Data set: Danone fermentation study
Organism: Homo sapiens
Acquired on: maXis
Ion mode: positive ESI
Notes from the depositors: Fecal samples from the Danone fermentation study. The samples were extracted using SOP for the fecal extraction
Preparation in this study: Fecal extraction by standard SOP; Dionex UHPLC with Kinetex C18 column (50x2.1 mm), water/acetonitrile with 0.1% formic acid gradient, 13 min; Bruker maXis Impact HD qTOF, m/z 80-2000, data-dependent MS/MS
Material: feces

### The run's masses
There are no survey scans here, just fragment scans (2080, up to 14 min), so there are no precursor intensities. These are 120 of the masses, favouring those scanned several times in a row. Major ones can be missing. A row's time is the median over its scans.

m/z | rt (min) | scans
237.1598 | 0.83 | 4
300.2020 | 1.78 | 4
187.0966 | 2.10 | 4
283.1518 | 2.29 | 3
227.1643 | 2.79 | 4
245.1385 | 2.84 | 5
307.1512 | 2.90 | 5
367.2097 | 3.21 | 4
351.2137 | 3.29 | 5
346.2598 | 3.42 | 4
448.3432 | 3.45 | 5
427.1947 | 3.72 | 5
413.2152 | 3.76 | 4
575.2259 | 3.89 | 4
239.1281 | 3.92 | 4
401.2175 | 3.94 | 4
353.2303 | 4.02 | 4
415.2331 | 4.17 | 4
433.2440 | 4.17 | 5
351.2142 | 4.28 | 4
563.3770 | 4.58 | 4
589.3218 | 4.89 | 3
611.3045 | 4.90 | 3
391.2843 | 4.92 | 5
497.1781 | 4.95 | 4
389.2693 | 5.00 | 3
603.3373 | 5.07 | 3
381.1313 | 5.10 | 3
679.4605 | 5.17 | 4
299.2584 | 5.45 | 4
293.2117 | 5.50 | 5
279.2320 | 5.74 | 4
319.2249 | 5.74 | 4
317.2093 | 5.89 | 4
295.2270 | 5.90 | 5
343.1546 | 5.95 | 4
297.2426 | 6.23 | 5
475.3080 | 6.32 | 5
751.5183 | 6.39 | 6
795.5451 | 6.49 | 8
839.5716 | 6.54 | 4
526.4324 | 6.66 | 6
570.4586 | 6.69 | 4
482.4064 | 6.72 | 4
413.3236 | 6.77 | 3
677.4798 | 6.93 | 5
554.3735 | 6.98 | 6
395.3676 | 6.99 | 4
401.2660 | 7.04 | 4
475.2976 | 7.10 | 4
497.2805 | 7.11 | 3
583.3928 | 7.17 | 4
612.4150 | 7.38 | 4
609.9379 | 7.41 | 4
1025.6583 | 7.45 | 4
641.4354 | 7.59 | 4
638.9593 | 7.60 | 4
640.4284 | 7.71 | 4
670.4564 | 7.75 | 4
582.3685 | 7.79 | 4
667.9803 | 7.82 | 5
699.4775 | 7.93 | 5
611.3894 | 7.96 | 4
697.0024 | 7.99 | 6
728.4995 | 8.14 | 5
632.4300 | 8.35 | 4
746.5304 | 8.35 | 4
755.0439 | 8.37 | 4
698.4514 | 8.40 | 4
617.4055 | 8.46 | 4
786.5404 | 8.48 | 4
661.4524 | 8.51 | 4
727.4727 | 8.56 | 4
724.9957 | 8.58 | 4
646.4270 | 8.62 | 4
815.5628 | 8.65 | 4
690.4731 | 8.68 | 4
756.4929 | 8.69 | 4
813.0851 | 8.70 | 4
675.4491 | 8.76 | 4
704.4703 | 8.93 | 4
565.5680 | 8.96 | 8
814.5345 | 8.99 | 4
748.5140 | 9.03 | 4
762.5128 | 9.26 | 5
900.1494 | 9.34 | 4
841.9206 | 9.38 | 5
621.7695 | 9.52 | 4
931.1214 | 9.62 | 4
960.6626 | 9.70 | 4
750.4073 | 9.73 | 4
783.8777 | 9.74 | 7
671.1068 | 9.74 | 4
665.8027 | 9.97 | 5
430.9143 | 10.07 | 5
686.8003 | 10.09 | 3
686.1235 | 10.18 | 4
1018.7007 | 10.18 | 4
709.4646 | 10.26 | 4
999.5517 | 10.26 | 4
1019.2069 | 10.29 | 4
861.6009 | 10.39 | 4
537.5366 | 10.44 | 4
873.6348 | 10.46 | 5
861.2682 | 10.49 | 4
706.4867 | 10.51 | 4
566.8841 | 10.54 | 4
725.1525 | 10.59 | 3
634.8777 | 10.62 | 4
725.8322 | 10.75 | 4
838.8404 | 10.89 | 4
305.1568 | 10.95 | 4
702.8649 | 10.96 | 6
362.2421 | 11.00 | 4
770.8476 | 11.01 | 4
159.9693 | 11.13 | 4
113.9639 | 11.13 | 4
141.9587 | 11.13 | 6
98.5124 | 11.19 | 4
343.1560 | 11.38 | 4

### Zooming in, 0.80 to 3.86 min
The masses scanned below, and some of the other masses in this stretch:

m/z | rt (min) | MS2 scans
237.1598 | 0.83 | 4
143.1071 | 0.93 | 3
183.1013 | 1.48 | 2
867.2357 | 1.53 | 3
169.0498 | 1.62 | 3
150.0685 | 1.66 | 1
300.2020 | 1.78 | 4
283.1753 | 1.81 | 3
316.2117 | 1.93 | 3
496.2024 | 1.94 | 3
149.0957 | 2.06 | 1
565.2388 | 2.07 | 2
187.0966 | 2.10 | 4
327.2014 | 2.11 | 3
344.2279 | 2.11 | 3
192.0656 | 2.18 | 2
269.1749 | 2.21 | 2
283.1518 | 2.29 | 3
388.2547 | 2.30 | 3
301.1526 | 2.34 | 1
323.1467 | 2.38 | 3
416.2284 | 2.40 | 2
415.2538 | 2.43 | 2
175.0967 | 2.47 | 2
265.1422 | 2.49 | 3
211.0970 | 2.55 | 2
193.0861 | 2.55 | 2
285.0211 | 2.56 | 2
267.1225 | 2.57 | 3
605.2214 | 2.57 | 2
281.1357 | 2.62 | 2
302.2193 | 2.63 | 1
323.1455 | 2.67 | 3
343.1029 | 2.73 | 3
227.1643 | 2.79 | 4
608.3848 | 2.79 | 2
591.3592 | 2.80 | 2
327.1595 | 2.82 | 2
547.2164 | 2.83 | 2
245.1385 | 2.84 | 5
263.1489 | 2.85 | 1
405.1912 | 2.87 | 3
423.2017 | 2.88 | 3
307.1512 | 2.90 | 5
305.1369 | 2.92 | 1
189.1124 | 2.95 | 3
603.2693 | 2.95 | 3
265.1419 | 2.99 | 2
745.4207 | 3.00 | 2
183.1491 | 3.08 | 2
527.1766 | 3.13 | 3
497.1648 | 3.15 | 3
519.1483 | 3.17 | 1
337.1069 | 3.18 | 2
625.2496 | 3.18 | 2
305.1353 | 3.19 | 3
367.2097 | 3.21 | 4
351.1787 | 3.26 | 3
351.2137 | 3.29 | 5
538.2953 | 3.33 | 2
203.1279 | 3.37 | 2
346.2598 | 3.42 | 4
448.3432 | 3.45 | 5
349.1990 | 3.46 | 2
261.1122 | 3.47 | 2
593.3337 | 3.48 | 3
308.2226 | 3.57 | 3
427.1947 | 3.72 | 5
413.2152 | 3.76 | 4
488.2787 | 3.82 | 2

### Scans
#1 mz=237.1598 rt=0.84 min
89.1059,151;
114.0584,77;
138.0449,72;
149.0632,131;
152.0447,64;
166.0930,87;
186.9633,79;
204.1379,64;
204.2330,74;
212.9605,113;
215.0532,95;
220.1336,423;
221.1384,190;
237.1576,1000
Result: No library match. No formula scored well. Precursor loses NH3 to 220.1336.

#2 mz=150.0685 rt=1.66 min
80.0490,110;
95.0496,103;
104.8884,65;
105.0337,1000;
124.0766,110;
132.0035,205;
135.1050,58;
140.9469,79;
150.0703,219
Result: Best ion formula, uncertain: C6H13ClNO+. Confidence 0.54.

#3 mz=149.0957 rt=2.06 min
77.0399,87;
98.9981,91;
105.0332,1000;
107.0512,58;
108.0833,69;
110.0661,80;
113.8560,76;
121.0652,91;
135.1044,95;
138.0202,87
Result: Fragment formulas: 121.0652 C8H9O+, 105.0332 C7H5O+. Ion C10H13O+, likely [M+H]+ of C10H12O; structure open. Confidence 0.86.
Structure candidates for C10H12O [M+H]+, most likely first:
- 2,3,4,4a-tetrahydrocyclohepta[b]pyran, C1=CC=C2OCCCC2C=C1, p=42%
- 3,4,5,5a-tetrahydro-2-benzoxepine, C1=CC2=COCCCC2C=C1, p=8%
- 5,6,7,8-tetrahydro-1-naphthol, Oc1cccc2c1CCCC2, p=5%
- not listed, p=45%

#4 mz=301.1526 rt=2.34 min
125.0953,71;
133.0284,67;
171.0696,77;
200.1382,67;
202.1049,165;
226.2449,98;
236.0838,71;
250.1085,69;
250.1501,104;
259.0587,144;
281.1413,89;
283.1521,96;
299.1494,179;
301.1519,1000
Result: Best ion formula, uncertain: C15H22N2NaO3+. This ion alone may not settle the call.

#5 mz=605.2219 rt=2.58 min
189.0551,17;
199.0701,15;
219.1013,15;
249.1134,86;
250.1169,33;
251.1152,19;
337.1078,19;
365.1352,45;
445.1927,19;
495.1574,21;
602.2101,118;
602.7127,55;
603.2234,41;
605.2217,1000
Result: Ion formula C28H38NaO13+; adduct and structure open. A better scan would help confirm this.

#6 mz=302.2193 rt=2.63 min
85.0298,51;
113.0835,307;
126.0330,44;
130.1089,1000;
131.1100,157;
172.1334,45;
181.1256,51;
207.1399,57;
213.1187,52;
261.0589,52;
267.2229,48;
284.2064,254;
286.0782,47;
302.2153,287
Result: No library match. No formula scored well.

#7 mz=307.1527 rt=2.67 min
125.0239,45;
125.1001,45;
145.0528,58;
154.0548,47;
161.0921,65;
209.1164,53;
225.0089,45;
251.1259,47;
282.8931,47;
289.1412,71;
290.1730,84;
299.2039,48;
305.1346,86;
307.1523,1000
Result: Best ion formula, uncertain: C15H24NaO5+. A better scan would help confirm this.

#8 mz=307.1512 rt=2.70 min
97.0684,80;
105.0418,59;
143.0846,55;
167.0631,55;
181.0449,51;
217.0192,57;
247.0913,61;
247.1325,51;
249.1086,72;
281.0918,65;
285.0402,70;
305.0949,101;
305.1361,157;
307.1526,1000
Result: Assigned product ions: 249.1086 C12H18NaO4+, 247.1325 C15H19O3+. Best ion formula, uncertain: C15H24NaO5+.

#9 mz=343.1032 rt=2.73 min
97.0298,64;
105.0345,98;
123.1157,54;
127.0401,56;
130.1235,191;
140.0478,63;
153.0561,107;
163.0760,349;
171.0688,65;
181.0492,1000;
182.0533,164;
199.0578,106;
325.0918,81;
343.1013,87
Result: Best ion formula, uncertain: C15H19O9+. A better scan would help confirm this. Confidence 0.81.

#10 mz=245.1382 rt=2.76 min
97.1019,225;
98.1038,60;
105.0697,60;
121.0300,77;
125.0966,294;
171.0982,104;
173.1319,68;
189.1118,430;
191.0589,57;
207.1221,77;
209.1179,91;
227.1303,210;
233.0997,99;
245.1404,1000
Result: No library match. Candidate ion formulas, none certain: C12H21O5+, score 0.85. The first would be C12H20O5 as [M+H]+. Precursor loses 2 H2O to 209.1179. Small ions: 125.0966 C8H13O+, 97.1019 C7H13+.

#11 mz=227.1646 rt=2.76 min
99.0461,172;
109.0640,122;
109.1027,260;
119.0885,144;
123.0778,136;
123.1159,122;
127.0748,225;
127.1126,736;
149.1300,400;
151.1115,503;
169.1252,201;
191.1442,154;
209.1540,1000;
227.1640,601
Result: Ion C13H23O3+, likely [M+H]+ of C13H22O3; structure open. Confidence 0.89.

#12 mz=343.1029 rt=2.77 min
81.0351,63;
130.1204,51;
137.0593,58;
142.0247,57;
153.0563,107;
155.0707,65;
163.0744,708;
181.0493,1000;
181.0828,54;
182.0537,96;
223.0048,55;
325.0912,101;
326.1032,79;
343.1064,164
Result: Assigned ions: 325.0912 C15H17O8+, 181.0493 C9H9O4+, 155.0707 C8H11O3+, 137.0593 C8H9O2+. Ion C15H19O9+, likely [M+H]+ of C15H18O9; structure open. Confidence 0.74.

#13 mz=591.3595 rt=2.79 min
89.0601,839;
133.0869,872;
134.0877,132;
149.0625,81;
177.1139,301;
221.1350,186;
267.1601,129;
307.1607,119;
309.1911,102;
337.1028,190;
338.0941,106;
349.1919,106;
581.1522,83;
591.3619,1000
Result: Likely HO-PEG13-OH, OCCOCCOCCOCCOCCOCCOCCOCCOCCOCCOCCOCCOCCO (C26H54O14, [M+H]+). Confidence 0.83. Class: Organooxygen compounds.
Structure candidates for C26H54O14 [M+H]+, most likely first:
- HO-PEG13-OH, OCCOCCOCCOCCOCCOCCOCCOCCOCCOCCOCCOCCOCCO, p=83%
- not listed, p=17%

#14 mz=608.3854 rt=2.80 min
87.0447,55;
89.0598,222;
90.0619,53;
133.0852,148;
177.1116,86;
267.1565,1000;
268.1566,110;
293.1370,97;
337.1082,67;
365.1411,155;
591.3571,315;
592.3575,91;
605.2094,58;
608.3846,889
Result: Comes out with scan 13, and the two masses fit one molecule, C26H54O14, as [M+H]+ there and [M+NH4]+ here. That would make the ion C26H58NO14+.

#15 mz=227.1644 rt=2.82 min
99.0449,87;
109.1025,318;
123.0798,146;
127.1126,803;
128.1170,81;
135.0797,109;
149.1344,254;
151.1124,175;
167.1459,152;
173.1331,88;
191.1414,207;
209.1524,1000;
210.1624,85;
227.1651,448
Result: Ion formula C13H23O3+; adduct and structure open. A better scan would help confirm this.

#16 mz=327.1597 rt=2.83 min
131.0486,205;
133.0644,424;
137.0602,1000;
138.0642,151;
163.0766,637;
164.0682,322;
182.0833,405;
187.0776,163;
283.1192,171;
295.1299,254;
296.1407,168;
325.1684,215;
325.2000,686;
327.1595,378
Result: Ion formula C20H23O4+; adduct and structure open. Much of the strong signal is not assigned to this ion.

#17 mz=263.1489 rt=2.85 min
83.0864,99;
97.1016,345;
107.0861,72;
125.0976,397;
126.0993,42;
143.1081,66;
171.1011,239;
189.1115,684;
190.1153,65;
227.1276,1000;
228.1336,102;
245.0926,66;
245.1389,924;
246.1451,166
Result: Likely the lipid MG 9:1;O2 (C12H22O6, [M+H]+). Confidence 0.76.

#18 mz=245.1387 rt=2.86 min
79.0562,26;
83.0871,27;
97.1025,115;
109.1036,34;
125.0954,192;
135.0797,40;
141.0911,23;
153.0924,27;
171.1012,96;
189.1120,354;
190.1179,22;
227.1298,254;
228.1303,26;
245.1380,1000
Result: Appears at about the same time as scan 17, and the two masses fit one molecule, C12H22O6, as [M+H]+ there and [M+H-H2O]+ here. That would make the ion C12H21O5+.

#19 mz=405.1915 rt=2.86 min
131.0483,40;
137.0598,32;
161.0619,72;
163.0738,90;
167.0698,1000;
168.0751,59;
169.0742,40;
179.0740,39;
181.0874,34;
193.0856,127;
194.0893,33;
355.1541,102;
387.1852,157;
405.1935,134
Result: Ion C22H29O7+, likely [M+H]+ of C22H28O7; structure open. A better scan would help confirm this. Confidence 0.78.

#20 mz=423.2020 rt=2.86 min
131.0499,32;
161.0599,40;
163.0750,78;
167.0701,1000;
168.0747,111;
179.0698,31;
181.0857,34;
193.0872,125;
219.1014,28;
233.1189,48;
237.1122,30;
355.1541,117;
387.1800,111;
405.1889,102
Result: Tentatively 5,5'-Dimethoxysecoisolariciresinol, COc1cc(CC(CO)C(CO)Cc2cc(OC)c(O)c(OC)c2)cc(OC)c1O (C22H30O8, [M+H]+). Confidence 0.58. Class: Dibenzylbutane lignans.
Structure candidates for C22H30O8 [M+H]+, most likely first:
- 5,5'-Dimethoxysecoisolariciresinol, COc1cc(CC(CO)C(CO)Cc2cc(OC)c(O)c(OC)c2)cc(OC)c1O, p=58%
- not listed, p=42%

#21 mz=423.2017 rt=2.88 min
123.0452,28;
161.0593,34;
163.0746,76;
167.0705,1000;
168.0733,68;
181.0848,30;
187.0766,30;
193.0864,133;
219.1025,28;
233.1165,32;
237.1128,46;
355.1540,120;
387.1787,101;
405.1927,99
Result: Tentatively 5,5'-Dimethoxysecoisolariciresinol, COc1cc(CC(CO)C(CO)Cc2cc(OC)c(O)c(OC)c2)cc(OC)c1O (C22H30O8, [M+H]+). Confidence 0.58. Class: Dibenzylbutane lignans.
Structure candidates for C22H30O8 [M+H]+, most likely first:
- 5,5'-Dimethoxysecoisolariciresinol, COc1cc(CC(CO)C(CO)Cc2cc(OC)c(O)c(OC)c2)cc(OC)c1O, p=58%
- not listed, p=42%

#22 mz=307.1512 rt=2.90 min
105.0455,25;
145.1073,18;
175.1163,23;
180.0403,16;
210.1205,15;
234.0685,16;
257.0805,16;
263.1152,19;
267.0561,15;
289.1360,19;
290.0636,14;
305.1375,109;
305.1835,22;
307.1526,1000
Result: Best ion formula, uncertain: C15H24NaO5+. A better scan would help confirm this.

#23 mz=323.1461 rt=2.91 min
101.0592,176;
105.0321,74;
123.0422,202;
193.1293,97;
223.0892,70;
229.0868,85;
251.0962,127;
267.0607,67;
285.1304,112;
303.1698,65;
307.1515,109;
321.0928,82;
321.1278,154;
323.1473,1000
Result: Best ion formula, uncertain: C15H24NaO6+.

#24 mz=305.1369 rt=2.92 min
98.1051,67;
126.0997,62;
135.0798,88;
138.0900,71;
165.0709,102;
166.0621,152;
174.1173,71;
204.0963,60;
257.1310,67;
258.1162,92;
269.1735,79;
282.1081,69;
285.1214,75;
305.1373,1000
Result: Best ion formula, uncertain: C15H22NaO5+. A better scan would help confirm this.

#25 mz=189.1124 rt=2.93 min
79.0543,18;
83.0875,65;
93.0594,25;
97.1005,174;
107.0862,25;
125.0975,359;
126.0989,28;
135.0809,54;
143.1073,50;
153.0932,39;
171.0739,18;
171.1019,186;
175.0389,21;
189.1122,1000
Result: Ion C9H17O4+, likely [M+H]+ of C9H16O4; structure open. A better scan would help confirm this. Confidence 0.91.
Structure candidates for C9H16O4 [M+H]+, most likely first:
- Azelaic acid, O=C(O)CCCCCCCC(=O)O, p=36%
- not listed, p=64%

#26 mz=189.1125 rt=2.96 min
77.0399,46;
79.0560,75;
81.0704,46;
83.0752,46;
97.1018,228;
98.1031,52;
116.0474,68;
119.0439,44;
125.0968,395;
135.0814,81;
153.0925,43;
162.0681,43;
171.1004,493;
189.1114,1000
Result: Ion formula C9H17O4+; adduct and structure open. A better scan would help confirm this. Confidence 0.98.

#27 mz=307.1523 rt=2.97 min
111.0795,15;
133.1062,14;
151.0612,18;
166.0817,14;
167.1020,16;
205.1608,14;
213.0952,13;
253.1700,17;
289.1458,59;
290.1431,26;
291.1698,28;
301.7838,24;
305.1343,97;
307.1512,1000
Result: Best ion formula, uncertain: C15H24NaO5+. A better scan would help confirm this.

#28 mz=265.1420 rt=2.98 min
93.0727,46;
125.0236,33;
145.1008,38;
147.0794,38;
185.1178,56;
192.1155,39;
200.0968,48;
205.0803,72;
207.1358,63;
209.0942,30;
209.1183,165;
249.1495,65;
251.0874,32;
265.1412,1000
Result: Best ion formula, uncertain: C13H22NaO4+. A better scan would help confirm this.

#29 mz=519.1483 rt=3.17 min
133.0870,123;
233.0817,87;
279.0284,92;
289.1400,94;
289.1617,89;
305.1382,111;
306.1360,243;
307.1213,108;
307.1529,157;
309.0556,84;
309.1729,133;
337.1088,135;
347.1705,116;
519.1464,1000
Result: Best ion formula, uncertain: C23H28NaO12+. This ion alone may not settle the call.

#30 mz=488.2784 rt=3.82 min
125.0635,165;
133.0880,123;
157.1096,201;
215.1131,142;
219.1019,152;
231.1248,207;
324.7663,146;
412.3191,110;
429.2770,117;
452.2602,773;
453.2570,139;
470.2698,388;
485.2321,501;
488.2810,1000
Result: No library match. No formula scored well. Precursor loses H2O to 470.2698.

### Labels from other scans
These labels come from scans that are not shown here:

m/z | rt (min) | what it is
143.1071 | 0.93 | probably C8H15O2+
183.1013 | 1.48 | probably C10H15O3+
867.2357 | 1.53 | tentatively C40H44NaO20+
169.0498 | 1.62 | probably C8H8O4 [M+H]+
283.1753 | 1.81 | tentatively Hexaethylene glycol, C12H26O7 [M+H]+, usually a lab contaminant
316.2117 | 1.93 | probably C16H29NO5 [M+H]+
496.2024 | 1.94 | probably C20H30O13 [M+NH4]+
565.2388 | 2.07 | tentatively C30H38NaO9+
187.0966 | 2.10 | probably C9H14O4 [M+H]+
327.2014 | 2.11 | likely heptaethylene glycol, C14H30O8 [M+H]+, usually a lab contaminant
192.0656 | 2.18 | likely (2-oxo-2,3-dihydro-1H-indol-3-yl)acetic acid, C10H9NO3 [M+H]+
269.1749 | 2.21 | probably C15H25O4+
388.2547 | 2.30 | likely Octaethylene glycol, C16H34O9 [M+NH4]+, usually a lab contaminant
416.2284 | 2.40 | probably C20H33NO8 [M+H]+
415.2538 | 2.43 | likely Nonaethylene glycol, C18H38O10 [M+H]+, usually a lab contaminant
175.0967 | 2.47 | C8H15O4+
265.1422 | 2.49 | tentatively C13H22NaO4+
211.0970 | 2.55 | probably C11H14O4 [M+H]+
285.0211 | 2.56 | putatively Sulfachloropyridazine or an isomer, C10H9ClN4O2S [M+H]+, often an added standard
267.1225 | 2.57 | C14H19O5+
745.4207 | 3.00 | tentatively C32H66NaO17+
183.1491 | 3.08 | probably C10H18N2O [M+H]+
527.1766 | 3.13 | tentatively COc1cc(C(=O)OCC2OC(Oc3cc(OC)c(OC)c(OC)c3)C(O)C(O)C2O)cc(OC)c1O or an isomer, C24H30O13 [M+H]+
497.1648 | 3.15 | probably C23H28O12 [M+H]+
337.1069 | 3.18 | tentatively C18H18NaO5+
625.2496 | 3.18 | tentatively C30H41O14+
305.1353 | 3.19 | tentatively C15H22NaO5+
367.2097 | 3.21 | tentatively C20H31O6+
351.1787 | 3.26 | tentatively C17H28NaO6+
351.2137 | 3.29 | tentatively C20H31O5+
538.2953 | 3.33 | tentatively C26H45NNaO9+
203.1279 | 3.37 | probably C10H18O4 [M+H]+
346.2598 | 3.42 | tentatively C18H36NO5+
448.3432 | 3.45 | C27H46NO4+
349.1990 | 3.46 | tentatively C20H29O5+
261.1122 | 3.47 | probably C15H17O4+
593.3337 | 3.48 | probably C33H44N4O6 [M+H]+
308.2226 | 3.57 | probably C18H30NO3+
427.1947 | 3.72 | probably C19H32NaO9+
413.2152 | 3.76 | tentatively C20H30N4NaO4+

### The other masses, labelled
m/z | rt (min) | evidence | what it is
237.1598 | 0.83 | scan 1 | unassigned
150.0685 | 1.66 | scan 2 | tentatively C6H13ClNO+
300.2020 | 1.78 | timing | probably [M+NH4]+ of the molecule that gives 283.1753 (tentatively Hexaethylene glycol), usually a lab contaminant
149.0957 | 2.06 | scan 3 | probably C10H12O [M+H]+
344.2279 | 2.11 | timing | probably [M+NH4]+ of the molecule that gives 327.2014 (likely heptaethylene glycol), usually a lab contaminant
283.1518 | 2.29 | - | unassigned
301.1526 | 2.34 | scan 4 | tentatively C15H22N2NaO3+
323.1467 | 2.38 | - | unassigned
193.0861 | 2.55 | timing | probably [M+H-H2O]+ of the molecule that gives 211.0970 (C11H14O4)
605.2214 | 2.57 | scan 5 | probably C28H38NaO13+
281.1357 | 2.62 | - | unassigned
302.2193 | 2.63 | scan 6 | unassigned
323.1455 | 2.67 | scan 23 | tentatively C15H24NaO6+
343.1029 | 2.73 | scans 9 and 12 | probably C15H18O9 [M+H]+
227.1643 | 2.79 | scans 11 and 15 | probably C13H22O3 [M+H]+
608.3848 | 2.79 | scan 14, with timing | probably [M+NH4]+ of the molecule that gives 591.3592 (likely HO-PEG13-OH), usually a lab contaminant
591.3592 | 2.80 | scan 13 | likely HO-PEG13-OH, C26H54O14 [M+H]+, usually a lab contaminant
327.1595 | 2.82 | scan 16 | probably C20H23O4+ (the spectrum may be mixed)
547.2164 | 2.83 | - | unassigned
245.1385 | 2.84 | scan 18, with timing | probably [M+H-H2O]+ of the molecule that gives 263.1489 (likely MG 9:1;O2)
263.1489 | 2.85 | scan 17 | likely MG 9:1;O2, C12H22O6 [M+H]+
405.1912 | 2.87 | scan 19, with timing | probably [M+H-H2O]+ of the molecule that gives 423.2017 (tentatively 5,5'-Dimethoxysecoisolariciresinol)
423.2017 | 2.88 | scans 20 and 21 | tentatively 5,5'-Dimethoxysecoisolariciresinol, C22H30O8 [M+H]+
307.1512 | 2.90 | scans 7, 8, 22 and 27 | tentatively C15H24NaO5+
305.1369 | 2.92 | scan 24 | tentatively C15H22NaO5+
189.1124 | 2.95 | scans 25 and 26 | probably C9H16O4 [M+H]+
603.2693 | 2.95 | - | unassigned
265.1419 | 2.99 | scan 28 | tentatively C13H22NaO4+
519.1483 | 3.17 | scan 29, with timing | probably [M+Na]+ of the molecule that gives 497.1648 (C23H28O12)
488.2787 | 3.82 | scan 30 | unassigned

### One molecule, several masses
- At 1.81 min, 2 masses probably come from one molecule, tentatively Hexaethylene glycol (C12H26O7), usually a lab contaminant: 283.1753 [M+H]+ and 300.2020 [M+NH4]+.
- At 2.11 min, 2 masses probably come from one molecule, likely heptaethylene glycol (C14H30O8), usually a lab contaminant: 327.2014 [M+H]+ and 344.2279 [M+NH4]+.
- At 2.55 min, 2 masses probably come from one molecule, C11H14O4: 211.0970 [M+H]+ and 193.0861 [M+H-H2O]+.
- At 2.80 min, 2 masses probably come from one molecule, likely HO-PEG13-OH (C26H54O14), usually a lab contaminant: 591.3592 [M+H]+ and 608.3848 [M+NH4]+.
- At 2.85 min, 2 masses probably come from one molecule, likely MG 9:1;O2 (C12H22O6): 263.1489 [M+H]+ and 245.1385 [M+H-H2O]+.
- At 2.88 min, 2 masses probably come from one molecule, tentatively 5,5'-Dimethoxysecoisolariciresinol (C22H30O8): 423.2017 [M+H]+ and 405.1912 [M+H-H2O]+.
- At 3.15 min, 2 masses probably come from one molecule, C23H28O12: 497.1648 [M+H]+ and 519.1483 [M+Na]+.